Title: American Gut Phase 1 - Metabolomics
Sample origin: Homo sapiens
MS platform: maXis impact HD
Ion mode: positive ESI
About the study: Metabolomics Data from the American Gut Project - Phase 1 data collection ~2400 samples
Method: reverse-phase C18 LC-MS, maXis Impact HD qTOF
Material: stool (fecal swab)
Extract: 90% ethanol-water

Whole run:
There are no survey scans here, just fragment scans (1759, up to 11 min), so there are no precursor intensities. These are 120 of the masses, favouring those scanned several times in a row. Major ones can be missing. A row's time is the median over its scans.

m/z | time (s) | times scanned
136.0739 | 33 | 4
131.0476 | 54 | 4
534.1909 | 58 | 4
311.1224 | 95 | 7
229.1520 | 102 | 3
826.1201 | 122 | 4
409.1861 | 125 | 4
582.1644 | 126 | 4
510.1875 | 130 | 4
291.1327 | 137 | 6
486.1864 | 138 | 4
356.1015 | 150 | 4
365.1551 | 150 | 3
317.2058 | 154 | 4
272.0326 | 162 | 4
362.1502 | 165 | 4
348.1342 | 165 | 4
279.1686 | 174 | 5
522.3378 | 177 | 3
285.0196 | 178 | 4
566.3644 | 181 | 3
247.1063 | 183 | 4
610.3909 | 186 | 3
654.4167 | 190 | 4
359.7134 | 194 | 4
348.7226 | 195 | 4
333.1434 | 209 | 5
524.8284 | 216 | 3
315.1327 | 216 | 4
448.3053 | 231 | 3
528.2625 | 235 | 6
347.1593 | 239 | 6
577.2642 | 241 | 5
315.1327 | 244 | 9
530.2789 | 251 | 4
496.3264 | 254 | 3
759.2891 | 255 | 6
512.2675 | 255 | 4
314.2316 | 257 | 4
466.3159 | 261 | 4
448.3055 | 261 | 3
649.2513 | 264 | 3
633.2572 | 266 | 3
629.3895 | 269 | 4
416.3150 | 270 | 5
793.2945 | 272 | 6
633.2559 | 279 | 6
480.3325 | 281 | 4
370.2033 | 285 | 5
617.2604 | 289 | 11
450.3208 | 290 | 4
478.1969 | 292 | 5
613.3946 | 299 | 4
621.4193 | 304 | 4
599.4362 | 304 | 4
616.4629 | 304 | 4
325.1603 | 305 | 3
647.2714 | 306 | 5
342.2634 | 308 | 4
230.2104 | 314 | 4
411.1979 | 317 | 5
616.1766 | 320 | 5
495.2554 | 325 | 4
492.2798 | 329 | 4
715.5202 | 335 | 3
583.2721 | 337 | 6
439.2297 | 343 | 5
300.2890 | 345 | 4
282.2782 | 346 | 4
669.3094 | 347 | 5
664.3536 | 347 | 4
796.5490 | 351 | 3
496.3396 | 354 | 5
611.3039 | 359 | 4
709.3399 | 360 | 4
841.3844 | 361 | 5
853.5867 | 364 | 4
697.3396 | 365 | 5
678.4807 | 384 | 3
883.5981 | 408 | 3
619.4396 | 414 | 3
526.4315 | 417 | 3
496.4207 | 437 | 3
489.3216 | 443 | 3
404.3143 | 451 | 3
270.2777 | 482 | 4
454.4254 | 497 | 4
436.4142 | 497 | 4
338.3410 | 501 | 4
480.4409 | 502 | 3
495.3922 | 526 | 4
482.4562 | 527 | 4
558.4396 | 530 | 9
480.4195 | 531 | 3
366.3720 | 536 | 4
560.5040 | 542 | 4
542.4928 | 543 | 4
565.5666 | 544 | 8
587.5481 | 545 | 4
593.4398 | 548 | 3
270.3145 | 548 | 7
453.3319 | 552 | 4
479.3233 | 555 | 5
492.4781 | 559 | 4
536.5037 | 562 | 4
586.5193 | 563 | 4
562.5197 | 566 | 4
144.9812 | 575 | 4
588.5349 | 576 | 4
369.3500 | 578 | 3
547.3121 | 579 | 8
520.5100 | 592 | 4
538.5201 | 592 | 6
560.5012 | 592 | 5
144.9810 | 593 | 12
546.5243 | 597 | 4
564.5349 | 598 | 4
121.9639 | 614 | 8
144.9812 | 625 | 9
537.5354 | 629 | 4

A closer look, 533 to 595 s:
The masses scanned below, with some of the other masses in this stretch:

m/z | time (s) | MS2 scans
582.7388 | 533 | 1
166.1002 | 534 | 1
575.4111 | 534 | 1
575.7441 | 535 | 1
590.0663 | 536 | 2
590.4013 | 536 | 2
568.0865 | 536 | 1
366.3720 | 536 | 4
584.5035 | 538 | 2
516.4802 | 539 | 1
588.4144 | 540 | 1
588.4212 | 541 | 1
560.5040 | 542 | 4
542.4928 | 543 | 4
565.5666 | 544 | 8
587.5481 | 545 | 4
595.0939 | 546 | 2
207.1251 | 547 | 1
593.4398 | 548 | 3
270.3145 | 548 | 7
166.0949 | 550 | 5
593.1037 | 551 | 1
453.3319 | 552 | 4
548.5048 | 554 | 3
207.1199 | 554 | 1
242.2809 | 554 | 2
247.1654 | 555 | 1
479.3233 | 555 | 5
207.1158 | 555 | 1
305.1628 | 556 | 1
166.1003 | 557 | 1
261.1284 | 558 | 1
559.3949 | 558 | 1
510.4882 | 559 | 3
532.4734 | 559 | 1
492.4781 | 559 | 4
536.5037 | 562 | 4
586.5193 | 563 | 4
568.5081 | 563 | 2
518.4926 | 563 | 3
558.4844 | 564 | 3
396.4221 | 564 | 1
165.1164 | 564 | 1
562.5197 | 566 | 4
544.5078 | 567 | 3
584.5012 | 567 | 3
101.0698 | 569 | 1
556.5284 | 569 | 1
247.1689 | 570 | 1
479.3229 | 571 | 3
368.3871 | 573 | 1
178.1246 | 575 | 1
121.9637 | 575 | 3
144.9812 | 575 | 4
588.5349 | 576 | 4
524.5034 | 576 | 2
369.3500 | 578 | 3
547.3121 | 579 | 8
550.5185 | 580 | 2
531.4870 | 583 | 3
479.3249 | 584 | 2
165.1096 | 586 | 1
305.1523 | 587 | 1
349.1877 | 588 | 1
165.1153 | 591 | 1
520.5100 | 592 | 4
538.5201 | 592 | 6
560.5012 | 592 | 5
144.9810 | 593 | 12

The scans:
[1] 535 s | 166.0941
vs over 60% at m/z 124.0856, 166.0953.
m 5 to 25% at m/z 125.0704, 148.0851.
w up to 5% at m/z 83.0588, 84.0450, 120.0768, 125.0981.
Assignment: Likely formula C8H11N3O ([M+H]+, ion C8H12N3O+). Estimated probability 0.90.
Assigned peaks:
  m/z 166.0953 C8H12N3O+ (precursor)
  m/z 148.0851 C8H10N3+ (H2O lost)
  m/z 125.0704 C6H9N2O+ (C2H3N lost)
  m/z 124.0856 C6H10N3+ (C2H2O lost)
  m/z 84.0450 C4H6NO+ (C4H6N2 lost)
Chance of each structure for C8H11N3O [M+H]+:
  8% CC(=O)Nc1ccc(C)c(N)n1 (in silico)
  4% CC(=O)Nc1cc(C)cc(N)n1 (in silico)
  3% CC(=O)Nc1nc(N)ccc1C (in silico)
  85% other

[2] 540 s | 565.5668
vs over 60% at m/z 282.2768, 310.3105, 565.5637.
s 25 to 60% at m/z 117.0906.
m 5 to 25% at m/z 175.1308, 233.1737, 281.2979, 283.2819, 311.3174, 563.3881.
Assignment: [M+H]+ of C36H72N2O2; probably N-[2-(hexadecanoylamino)ethyl]octadecanamide, CCCCCCCCCCCCCCCCCC(=O)NCCNC(=O)CCCCCCCCCCCCCCC or a near isomer. Estimated probability 0.75. Likely class: Fatty Acyls.
Assigned peaks:
  m/z 565.5637 C36H73N2O2+ (precursor)
  m/z 310.3105 C20H40NO+
  m/z 282.2768 C18H36NO+
  m/z 117.0906 C6H13O2+

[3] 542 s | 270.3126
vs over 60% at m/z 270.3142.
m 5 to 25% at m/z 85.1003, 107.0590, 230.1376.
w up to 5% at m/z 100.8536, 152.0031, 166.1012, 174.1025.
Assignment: Tentative composition C18H40N+. This scan alone may not settle the call.

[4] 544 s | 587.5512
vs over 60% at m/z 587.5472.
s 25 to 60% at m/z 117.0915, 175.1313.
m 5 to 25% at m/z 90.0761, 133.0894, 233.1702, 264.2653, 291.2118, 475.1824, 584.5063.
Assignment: Appears at about the same time as scan 2, and together they fit one molecule, C36H72N2O2, as [M+H]+ there and [M+Na]+ here. The ion is then C36H72N2NaO2+.
Assigned peaks:
  m/z 587.5472 C36H72N2NaO2+ (precursor)
  m/z 117.0915 C6H13O2+

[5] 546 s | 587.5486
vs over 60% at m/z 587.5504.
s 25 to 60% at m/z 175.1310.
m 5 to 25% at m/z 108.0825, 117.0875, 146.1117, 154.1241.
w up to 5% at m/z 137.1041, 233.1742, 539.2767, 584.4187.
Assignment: Elutes with scan 2, and the two masses fit one molecule, C36H72N2O2, as [M+H]+ there and [M+Na]+ here. The ion is then C36H72N2NaO2+.

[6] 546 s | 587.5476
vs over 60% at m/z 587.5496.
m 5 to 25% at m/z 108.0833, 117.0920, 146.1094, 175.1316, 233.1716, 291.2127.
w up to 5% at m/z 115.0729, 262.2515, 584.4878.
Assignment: Appears at about the same time as scan 2, and the two masses fit one molecule, C36H72N2O2, as [M+H]+ there and [M+Na]+ here. That would make the ion C36H72N2NaO2+.

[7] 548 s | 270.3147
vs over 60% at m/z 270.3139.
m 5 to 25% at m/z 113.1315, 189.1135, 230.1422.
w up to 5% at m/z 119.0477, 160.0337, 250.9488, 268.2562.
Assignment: Tentative composition C18H40N+.

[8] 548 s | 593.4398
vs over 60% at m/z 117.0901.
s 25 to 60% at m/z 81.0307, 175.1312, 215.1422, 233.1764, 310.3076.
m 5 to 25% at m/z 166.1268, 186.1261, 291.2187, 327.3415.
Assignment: A weak lead: HexCer 24:1;O3, C30H57NO9, [M+NH4]+. This scan alone may not settle the call. Estimated probability 0.63.
Assigned peaks:
  m/z 310.3076 C20H40NO+
  m/z 215.1422 C15H19O+
  m/z 186.1261 C13H16N+
  m/z 175.1312 C9H19O3+
  m/z 117.0901 C6H13O2+

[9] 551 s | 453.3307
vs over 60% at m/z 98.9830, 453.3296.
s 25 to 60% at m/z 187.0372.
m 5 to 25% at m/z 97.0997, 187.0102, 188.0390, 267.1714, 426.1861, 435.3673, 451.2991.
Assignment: Tentative composition C30H45O3+. This scan alone may not settle the call.

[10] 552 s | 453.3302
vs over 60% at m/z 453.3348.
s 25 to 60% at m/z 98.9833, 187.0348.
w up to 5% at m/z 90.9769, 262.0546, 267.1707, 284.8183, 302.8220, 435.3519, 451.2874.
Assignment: Tentative composition C30H45O3+. This scan alone may not settle the call.

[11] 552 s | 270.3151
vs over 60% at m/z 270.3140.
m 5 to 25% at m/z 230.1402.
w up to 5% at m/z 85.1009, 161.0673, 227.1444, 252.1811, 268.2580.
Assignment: Tentative composition C18H40N+.

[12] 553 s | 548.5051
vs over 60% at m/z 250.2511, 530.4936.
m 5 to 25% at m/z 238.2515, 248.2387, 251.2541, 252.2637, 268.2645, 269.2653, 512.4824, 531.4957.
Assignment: Likely formula C35H65NO3 ([M+H]+, ion C35H66NO3+). Estimated probability 0.93.
Assigned peaks:
  m/z 530.4936 C35H64NO2+ (H2O lost)
  m/z 512.4824 C35H62NO+ (2 H2O lost)
  m/z 268.2645 C17H34NO+
  m/z 250.2511 C17H32N+
  m/z 238.2515 C16H32N+

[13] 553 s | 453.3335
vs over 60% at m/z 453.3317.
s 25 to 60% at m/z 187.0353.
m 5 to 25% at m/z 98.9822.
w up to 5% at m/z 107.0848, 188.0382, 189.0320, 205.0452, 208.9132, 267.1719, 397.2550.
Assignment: The ion is C30H45O3+. This scan alone may not settle the call.

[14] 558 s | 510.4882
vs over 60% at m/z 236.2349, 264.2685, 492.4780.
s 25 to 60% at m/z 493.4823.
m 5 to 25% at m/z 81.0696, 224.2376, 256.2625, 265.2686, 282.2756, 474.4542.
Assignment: Cer 32:1;O2, C32H63NO3, [M+H]+; ceramide by its class-specific fragments.
Assigned peaks:
  m/z 492.4780 C32H62NO2+ (H2O lost)
  m/z 282.2756 C18H36NO+
  m/z 264.2685 C18H34N+
  m/z 256.2625 C16H34NO+
  m/z 236.2349 C16H30N+
  m/z 224.2376 C15H30N+
  m/z 81.0696 C6H9+

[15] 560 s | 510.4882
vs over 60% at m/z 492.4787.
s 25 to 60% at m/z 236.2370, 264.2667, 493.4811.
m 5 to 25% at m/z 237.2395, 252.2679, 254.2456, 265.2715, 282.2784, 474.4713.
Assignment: Lipid: Cer 32:1;O2 (C32H63NO3, [M+H]+).
Assigned peaks:
  m/z 492.4787 C32H62NO2+ (H2O lost)
  m/z 282.2784 C18H36NO+
  m/z 264.2667 C18H34N+
  m/z 254.2456 C16H32NO+
  m/z 252.2679 C17H34N+
  m/z 236.2370 C16H30N+

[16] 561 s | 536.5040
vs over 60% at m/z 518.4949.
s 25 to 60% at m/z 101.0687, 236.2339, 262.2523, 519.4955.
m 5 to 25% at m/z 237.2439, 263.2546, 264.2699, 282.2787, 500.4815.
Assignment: Likely formula C34H65NO3 ([M+H]+, ion C34H66NO3+). Estimated probability 0.94. Likely class: Sphingolipids.
Assigned peaks:
  m/z 518.4949 C34H64NO2+ (H2O lost)
  m/z 500.4815 C34H62NO+ (2 H2O lost)
  m/z 282.2787 C18H36NO+
  m/z 262.2523 C18H32N+
  m/z 236.2339 C16H30N+

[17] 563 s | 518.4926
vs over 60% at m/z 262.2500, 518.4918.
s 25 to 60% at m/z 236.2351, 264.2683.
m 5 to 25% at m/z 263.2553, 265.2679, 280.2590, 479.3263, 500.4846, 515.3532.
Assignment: Appears at about the same time as scan 16, and together they fit one molecule, C34H65NO3, as [M+H]+ there and [M+H-H2O]+ here. That would make the ion C34H64NO2+.
Assigned peaks:
  m/z 518.4918 C34H64NO2+ (precursor)
  m/z 500.4846 C34H62NO+ (H2O lost)
  m/z 264.2683 C18H34N+
  m/z 262.2500 C18H32N+
  m/z 236.2351 C16H30N+

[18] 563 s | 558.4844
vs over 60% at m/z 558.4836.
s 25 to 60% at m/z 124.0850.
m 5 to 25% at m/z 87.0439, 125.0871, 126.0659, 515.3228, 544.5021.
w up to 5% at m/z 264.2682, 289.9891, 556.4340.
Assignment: Comes out with scan 16, and together they fit one molecule, C34H65NO3, as [M+H]+ there and [M+Na]+ here. A weak lead: Cer 34:2;O2, C34H65NO3, [M+Na]+. Another ion of the same compound would help confirm this. Estimated probability 0.68.
Assigned peaks:
  m/z 558.4836 C34H65NNaO3+ (precursor)
  m/z 264.2682 C18H34N+
  m/z 87.0439 C4H7O2+

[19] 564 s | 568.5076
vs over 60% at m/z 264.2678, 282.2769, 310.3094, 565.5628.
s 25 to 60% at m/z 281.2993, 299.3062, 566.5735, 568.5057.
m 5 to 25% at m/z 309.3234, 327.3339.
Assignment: Tentative composition C38H66NO2+. Estimated probability 0.76.
Assigned peaks:
  m/z 568.5057 C38H66NO2+ (precursor)
  m/z 310.3094 C20H40NO+
  m/z 282.2769 C18H36NO+
  m/z 264.2678 C18H34N+

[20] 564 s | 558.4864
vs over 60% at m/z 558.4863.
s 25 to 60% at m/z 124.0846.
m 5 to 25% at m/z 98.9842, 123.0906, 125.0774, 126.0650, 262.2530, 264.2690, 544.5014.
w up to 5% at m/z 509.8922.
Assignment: Comes out with scan 16, and the two masses fit one molecule, C34H65NO3, as [M+H]+ there and [M+Na]+ here. A weak lead: Cer 34:2;O2, C34H65NO3, [M+Na]+. Another ion of the same compound would help confirm this. Estimated probability 0.66.
Assigned peaks:
  m/z 558.4863 C34H65NNaO3+ (precursor)
  m/z 264.2690 C18H34N+
  m/z 262.2530 C18H32N+

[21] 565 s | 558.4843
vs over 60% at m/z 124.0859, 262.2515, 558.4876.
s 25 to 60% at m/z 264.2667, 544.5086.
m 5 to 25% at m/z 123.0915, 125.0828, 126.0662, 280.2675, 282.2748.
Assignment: Comes out with scan 16, and together they fit one molecule, C34H65NO3, as [M+H]+ there and [M+Na]+ here. A weak lead: Cer 34:2;O2, C34H65NO3, [M+Na]+. Another ion of the same compound would help confirm this. Estimated probability 0.69.
Assigned peaks:
  m/z 558.4876 C34H65NNaO3+ (precursor)
  m/z 282.2748 C18H36NO+

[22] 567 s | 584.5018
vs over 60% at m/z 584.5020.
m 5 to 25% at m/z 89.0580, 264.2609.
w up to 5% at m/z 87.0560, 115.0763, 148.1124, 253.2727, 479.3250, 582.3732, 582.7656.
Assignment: The ion is C36H67NNaO3+. Another ion of the same compound would help confirm this.

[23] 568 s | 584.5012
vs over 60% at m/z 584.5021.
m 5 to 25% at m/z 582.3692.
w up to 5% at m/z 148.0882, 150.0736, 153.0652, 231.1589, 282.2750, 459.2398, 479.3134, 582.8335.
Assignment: The ion is C36H67NNaO3+. Another ion of the same compound would help confirm this.

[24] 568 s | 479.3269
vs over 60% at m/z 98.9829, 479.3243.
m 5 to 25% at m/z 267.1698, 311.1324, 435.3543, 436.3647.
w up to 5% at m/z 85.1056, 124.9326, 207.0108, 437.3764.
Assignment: The ion is C35H43O+. Possibly formed in the source.

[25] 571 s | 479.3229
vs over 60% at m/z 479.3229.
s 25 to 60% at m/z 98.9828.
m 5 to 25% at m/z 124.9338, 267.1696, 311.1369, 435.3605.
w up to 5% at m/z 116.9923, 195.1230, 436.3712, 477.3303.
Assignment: Tentative composition C28H44N2NaO3+. Another ion of the same compound would help confirm this. Estimated probability 0.70.
Assigned peaks:
  m/z 479.3229 C28H44N2NaO3+ (precursor)
  m/z 311.1369 C16H20N2NaO3+

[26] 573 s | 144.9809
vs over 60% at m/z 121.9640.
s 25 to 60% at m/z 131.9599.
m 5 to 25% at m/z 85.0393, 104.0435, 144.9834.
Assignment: Tentative composition C2H7ClO3P+. This scan alone may not settle the call. Some main peaks are unassigned, so the spectrum may be mixed.

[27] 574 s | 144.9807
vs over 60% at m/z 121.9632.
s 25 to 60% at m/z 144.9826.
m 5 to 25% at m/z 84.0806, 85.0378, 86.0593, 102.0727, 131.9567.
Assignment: Tentative composition C2H7ClO3P+. This scan alone may not settle the call. Some main peaks are unassigned, so the spectrum may be mixed.

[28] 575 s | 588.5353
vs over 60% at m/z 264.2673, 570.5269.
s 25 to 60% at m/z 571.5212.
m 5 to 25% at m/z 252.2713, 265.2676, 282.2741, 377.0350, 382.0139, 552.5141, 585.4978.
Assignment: The ion is C38H70NO3+. This scan alone may not settle the call.

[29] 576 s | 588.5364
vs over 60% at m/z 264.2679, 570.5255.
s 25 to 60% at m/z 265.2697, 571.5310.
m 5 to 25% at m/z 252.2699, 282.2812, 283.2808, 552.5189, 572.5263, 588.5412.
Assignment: Likely formula C38H69NO3 ([M+H]+, ion C38H70NO3+). This scan alone may not settle the call. Estimated probability 0.78.
Assigned peaks:
  m/z 570.5255 C38H68NO2+ (H2O lost)
  m/z 264.2679 C18H34N+

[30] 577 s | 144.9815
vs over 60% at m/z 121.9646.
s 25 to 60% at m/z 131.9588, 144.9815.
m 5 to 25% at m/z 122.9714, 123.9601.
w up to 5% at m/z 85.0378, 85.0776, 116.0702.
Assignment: Likely inorganic or metal-containing ion. Estimated probability 0.80.

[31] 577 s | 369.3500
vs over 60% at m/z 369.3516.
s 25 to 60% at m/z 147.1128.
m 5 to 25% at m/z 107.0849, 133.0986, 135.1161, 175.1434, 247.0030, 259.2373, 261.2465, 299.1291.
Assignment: Tentative composition C27H45+.

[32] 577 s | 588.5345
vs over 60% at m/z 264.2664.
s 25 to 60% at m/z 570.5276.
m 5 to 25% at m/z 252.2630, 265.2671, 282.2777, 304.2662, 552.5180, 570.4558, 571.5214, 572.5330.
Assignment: Likely formula C38H69NO3 ([M+H]+, ion C38H70NO3+). This scan alone may not settle the call. Estimated probability 0.78.
Assigned peaks:
  m/z 282.2777 C18H36NO+
  m/z 264.2664 C18H34N+

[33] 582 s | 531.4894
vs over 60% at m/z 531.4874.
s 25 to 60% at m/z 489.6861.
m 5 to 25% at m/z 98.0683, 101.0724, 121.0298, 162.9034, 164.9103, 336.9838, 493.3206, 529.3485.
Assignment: Tentative composition C32H64N2NaO2+. Another ion of the same compound would help confirm this.

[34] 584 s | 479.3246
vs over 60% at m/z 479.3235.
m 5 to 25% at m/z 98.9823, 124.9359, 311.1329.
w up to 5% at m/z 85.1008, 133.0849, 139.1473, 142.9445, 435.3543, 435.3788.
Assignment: Fragments with one fitting formula: 139.1473 C10H19+, 85.1008 C6H13+.

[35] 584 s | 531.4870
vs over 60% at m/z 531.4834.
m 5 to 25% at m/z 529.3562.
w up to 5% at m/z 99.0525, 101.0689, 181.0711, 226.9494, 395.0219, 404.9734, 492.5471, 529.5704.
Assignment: Tentative composition C32H64N2NaO2+. Another ion of the same compound would help confirm this.

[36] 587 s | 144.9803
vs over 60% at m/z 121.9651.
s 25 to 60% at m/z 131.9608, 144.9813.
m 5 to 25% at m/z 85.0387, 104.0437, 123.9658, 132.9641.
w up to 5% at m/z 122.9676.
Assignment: Tentative composition C2H7ClO3P+. This scan alone may not settle the call. Some main peaks are unassigned, so the spectrum may be mixed.

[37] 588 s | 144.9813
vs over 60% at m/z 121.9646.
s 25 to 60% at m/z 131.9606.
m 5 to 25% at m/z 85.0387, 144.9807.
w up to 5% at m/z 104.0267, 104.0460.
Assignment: Likely inorganic or metal-containing ion. Estimated probability 0.80.

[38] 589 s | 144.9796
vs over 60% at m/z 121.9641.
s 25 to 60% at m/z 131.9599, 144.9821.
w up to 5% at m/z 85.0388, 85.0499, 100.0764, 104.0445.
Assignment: Likely inorganic or metal-containing ion. Estimated probability 0.80.

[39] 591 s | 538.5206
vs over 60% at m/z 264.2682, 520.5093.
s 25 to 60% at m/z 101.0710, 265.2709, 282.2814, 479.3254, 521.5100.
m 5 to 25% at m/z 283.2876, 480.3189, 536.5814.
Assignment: Likely the lipid Cer 34:1;O2 (C34H67NO3, [M+H]+). Estimated probability 0.75.
Assigned peaks:
  m/z 520.5093 C34H66NO2+ (H2O lost)
  m/z 264.2682 C18H34N+

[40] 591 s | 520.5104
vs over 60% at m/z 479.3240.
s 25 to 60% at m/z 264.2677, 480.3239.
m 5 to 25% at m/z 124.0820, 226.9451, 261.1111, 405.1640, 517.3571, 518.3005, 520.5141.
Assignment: Elutes with scan 39, and together they fit one molecule, C34H67NO3, as [M+H]+ there and [M+H-H2O]+ here. That would make the ion C34H66NO2+.

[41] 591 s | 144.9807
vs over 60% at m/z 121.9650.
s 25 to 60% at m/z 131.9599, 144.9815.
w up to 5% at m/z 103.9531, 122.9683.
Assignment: Likely inorganic or metal-containing ion. Estimated probability 0.80.

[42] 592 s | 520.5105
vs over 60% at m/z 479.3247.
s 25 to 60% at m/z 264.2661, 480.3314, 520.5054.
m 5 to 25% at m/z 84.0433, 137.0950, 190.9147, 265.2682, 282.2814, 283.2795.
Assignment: Elutes with scan 39, and together they fit one molecule, C34H67NO3, as [M+H]+ there and [M+H-H2O]+ here. So this ion is probably C34H66NO2+.

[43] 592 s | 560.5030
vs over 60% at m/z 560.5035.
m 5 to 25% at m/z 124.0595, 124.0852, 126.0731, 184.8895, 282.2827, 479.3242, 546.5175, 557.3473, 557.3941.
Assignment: Appears at about the same time as scan 39, and together they fit one molecule, C34H67NO3, as [M+H]+ there and [M+Na]+ here. From this scan alone: Tentative composition C36H66NO3+. This scan alone may not settle the call.

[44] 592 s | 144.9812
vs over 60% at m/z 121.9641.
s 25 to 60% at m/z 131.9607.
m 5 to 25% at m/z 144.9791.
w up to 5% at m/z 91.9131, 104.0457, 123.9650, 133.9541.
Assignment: Likely inorganic or metal-containing ion. Estimated probability 0.80.

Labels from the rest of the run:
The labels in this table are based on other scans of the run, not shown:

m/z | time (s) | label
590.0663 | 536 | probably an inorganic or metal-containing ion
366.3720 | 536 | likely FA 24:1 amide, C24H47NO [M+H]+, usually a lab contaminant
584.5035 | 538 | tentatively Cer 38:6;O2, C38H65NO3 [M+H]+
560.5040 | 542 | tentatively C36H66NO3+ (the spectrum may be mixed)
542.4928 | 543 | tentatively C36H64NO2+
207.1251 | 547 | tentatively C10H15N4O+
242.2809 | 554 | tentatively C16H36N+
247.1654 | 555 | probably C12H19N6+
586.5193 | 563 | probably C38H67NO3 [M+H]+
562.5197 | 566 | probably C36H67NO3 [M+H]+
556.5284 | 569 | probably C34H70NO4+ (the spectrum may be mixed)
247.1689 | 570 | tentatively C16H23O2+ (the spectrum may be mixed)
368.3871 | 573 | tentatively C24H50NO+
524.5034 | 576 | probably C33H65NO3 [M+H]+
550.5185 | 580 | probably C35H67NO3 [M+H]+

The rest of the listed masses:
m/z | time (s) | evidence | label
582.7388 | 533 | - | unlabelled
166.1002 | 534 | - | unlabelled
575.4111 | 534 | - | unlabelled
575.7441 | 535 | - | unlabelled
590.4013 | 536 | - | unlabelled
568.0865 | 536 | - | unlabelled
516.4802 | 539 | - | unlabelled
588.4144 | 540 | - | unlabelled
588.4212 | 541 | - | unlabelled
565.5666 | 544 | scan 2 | likely N-[2-(hexadecanoylamino)ethyl]octadecanamide or an isomer, C36H72N2O2 [M+H]+, usually a lab contaminant
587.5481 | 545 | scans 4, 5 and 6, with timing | probably [M+Na]+ of the molecule that gives 565.5666 (likely N-[2-(hexadecanoylamino)ethyl]octadecanamide or an isomer), usually a lab contaminant
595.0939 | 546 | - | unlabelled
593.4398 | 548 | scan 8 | tentatively HexCer 24:1;O3, C30H57NO9 [M+NH4]+
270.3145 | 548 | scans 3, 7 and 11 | tentatively C18H40N+
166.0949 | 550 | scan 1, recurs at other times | probably C8H11N3O [M+H]+ (perhaps background, or a peak's tail)
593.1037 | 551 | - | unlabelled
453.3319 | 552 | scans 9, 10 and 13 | tentatively C30H45O3+
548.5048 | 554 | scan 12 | probably C35H65NO3 [M+H]+
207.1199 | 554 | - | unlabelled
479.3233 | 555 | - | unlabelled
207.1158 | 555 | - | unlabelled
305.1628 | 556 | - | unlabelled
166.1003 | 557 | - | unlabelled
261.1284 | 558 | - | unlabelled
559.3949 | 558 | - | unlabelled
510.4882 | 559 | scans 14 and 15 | Cer 32:1;O2, C32H63NO3 [M+H]+
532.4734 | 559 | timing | probably [M+Na]+ of the molecule that gives 510.4882 (Cer 32:1;O2)
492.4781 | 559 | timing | probably [M+H-H2O]+ of the molecule that gives 510.4882 (Cer 32:1;O2)
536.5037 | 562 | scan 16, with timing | probably [M+H]+ of the molecule that gives 558.4844 (tentatively Cer 34:2;O2)
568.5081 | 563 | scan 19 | tentatively C38H66NO2+
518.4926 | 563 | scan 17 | C34H64NO2+
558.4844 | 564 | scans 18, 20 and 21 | tentatively Cer 34:2;O2, C34H65NO3 [M+Na]+
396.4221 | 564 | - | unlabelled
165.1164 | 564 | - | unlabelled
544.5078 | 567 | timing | probably [M+H-H2O]+ of the molecule that gives 562.5197 (C36H67NO3)
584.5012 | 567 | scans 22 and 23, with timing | probably [M+Na]+ of the molecule that gives 562.5197 (C36H67NO3)
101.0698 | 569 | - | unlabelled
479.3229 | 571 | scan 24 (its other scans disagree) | probably C35H43O+
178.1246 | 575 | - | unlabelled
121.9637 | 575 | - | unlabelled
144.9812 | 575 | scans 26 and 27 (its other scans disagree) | tentatively C2H7ClO3P+ (the spectrum may be mixed)
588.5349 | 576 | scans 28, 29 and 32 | probably C38H69NO3 [M+H]+
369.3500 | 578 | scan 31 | tentatively C27H45+
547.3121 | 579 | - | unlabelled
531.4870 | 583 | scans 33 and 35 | tentatively C32H64N2NaO2+
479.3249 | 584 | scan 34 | unlabelled
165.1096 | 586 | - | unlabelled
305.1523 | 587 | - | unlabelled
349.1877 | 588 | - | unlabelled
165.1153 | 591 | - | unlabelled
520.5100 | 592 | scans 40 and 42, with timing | probably [M+H-H2O]+ of the molecule that gives 538.5201 (likely Cer 34:1;O2)
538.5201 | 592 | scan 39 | likely Cer 34:1;O2, C34H67NO3 [M+H]+
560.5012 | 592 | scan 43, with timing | tentatively C36H66NO3+, though it may just be [M+Na]+ of the molecule that gives 538.5201 (likely Cer 34:1;O2)
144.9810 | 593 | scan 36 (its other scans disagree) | tentatively C2H7ClO3P+ (the spectrum may be mixed)

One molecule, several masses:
- At 544 s, 2 masses probably come from one molecule, likely N-[2-(hexadecanoylamino)ethyl]octadecanamide or an isomer (C36H72N2O2), usually a lab contaminant: 565.5666 [M+H]+ and 587.5481 [M+Na]+.
- At 559 s, 3 masses probably come from one molecule, Cer 32:1;O2 (C32H63NO3): 510.4882 [M+H]+, 532.4734 [M+Na]+ and 492.4781 [M+H-H2O]+.
- At 564 s, 2 masses probably come from one molecule, tentatively Cer 34:2;O2 (C34H65NO3): 558.4844 [M+Na]+ and 536.5037 [M+H]+.
- At 566 s, 3 masses probably come from one molecule, C36H67NO3: 562.5197 [M+H]+, 584.5012 [M+Na]+ and 544.5078 [M+H-H2O]+.
- At 592 s, 2 masses probably come from one molecule, likely Cer 34:1;O2 (C34H67NO3): 538.5201 [M+H]+ and 520.5100 [M+H-H2O]+.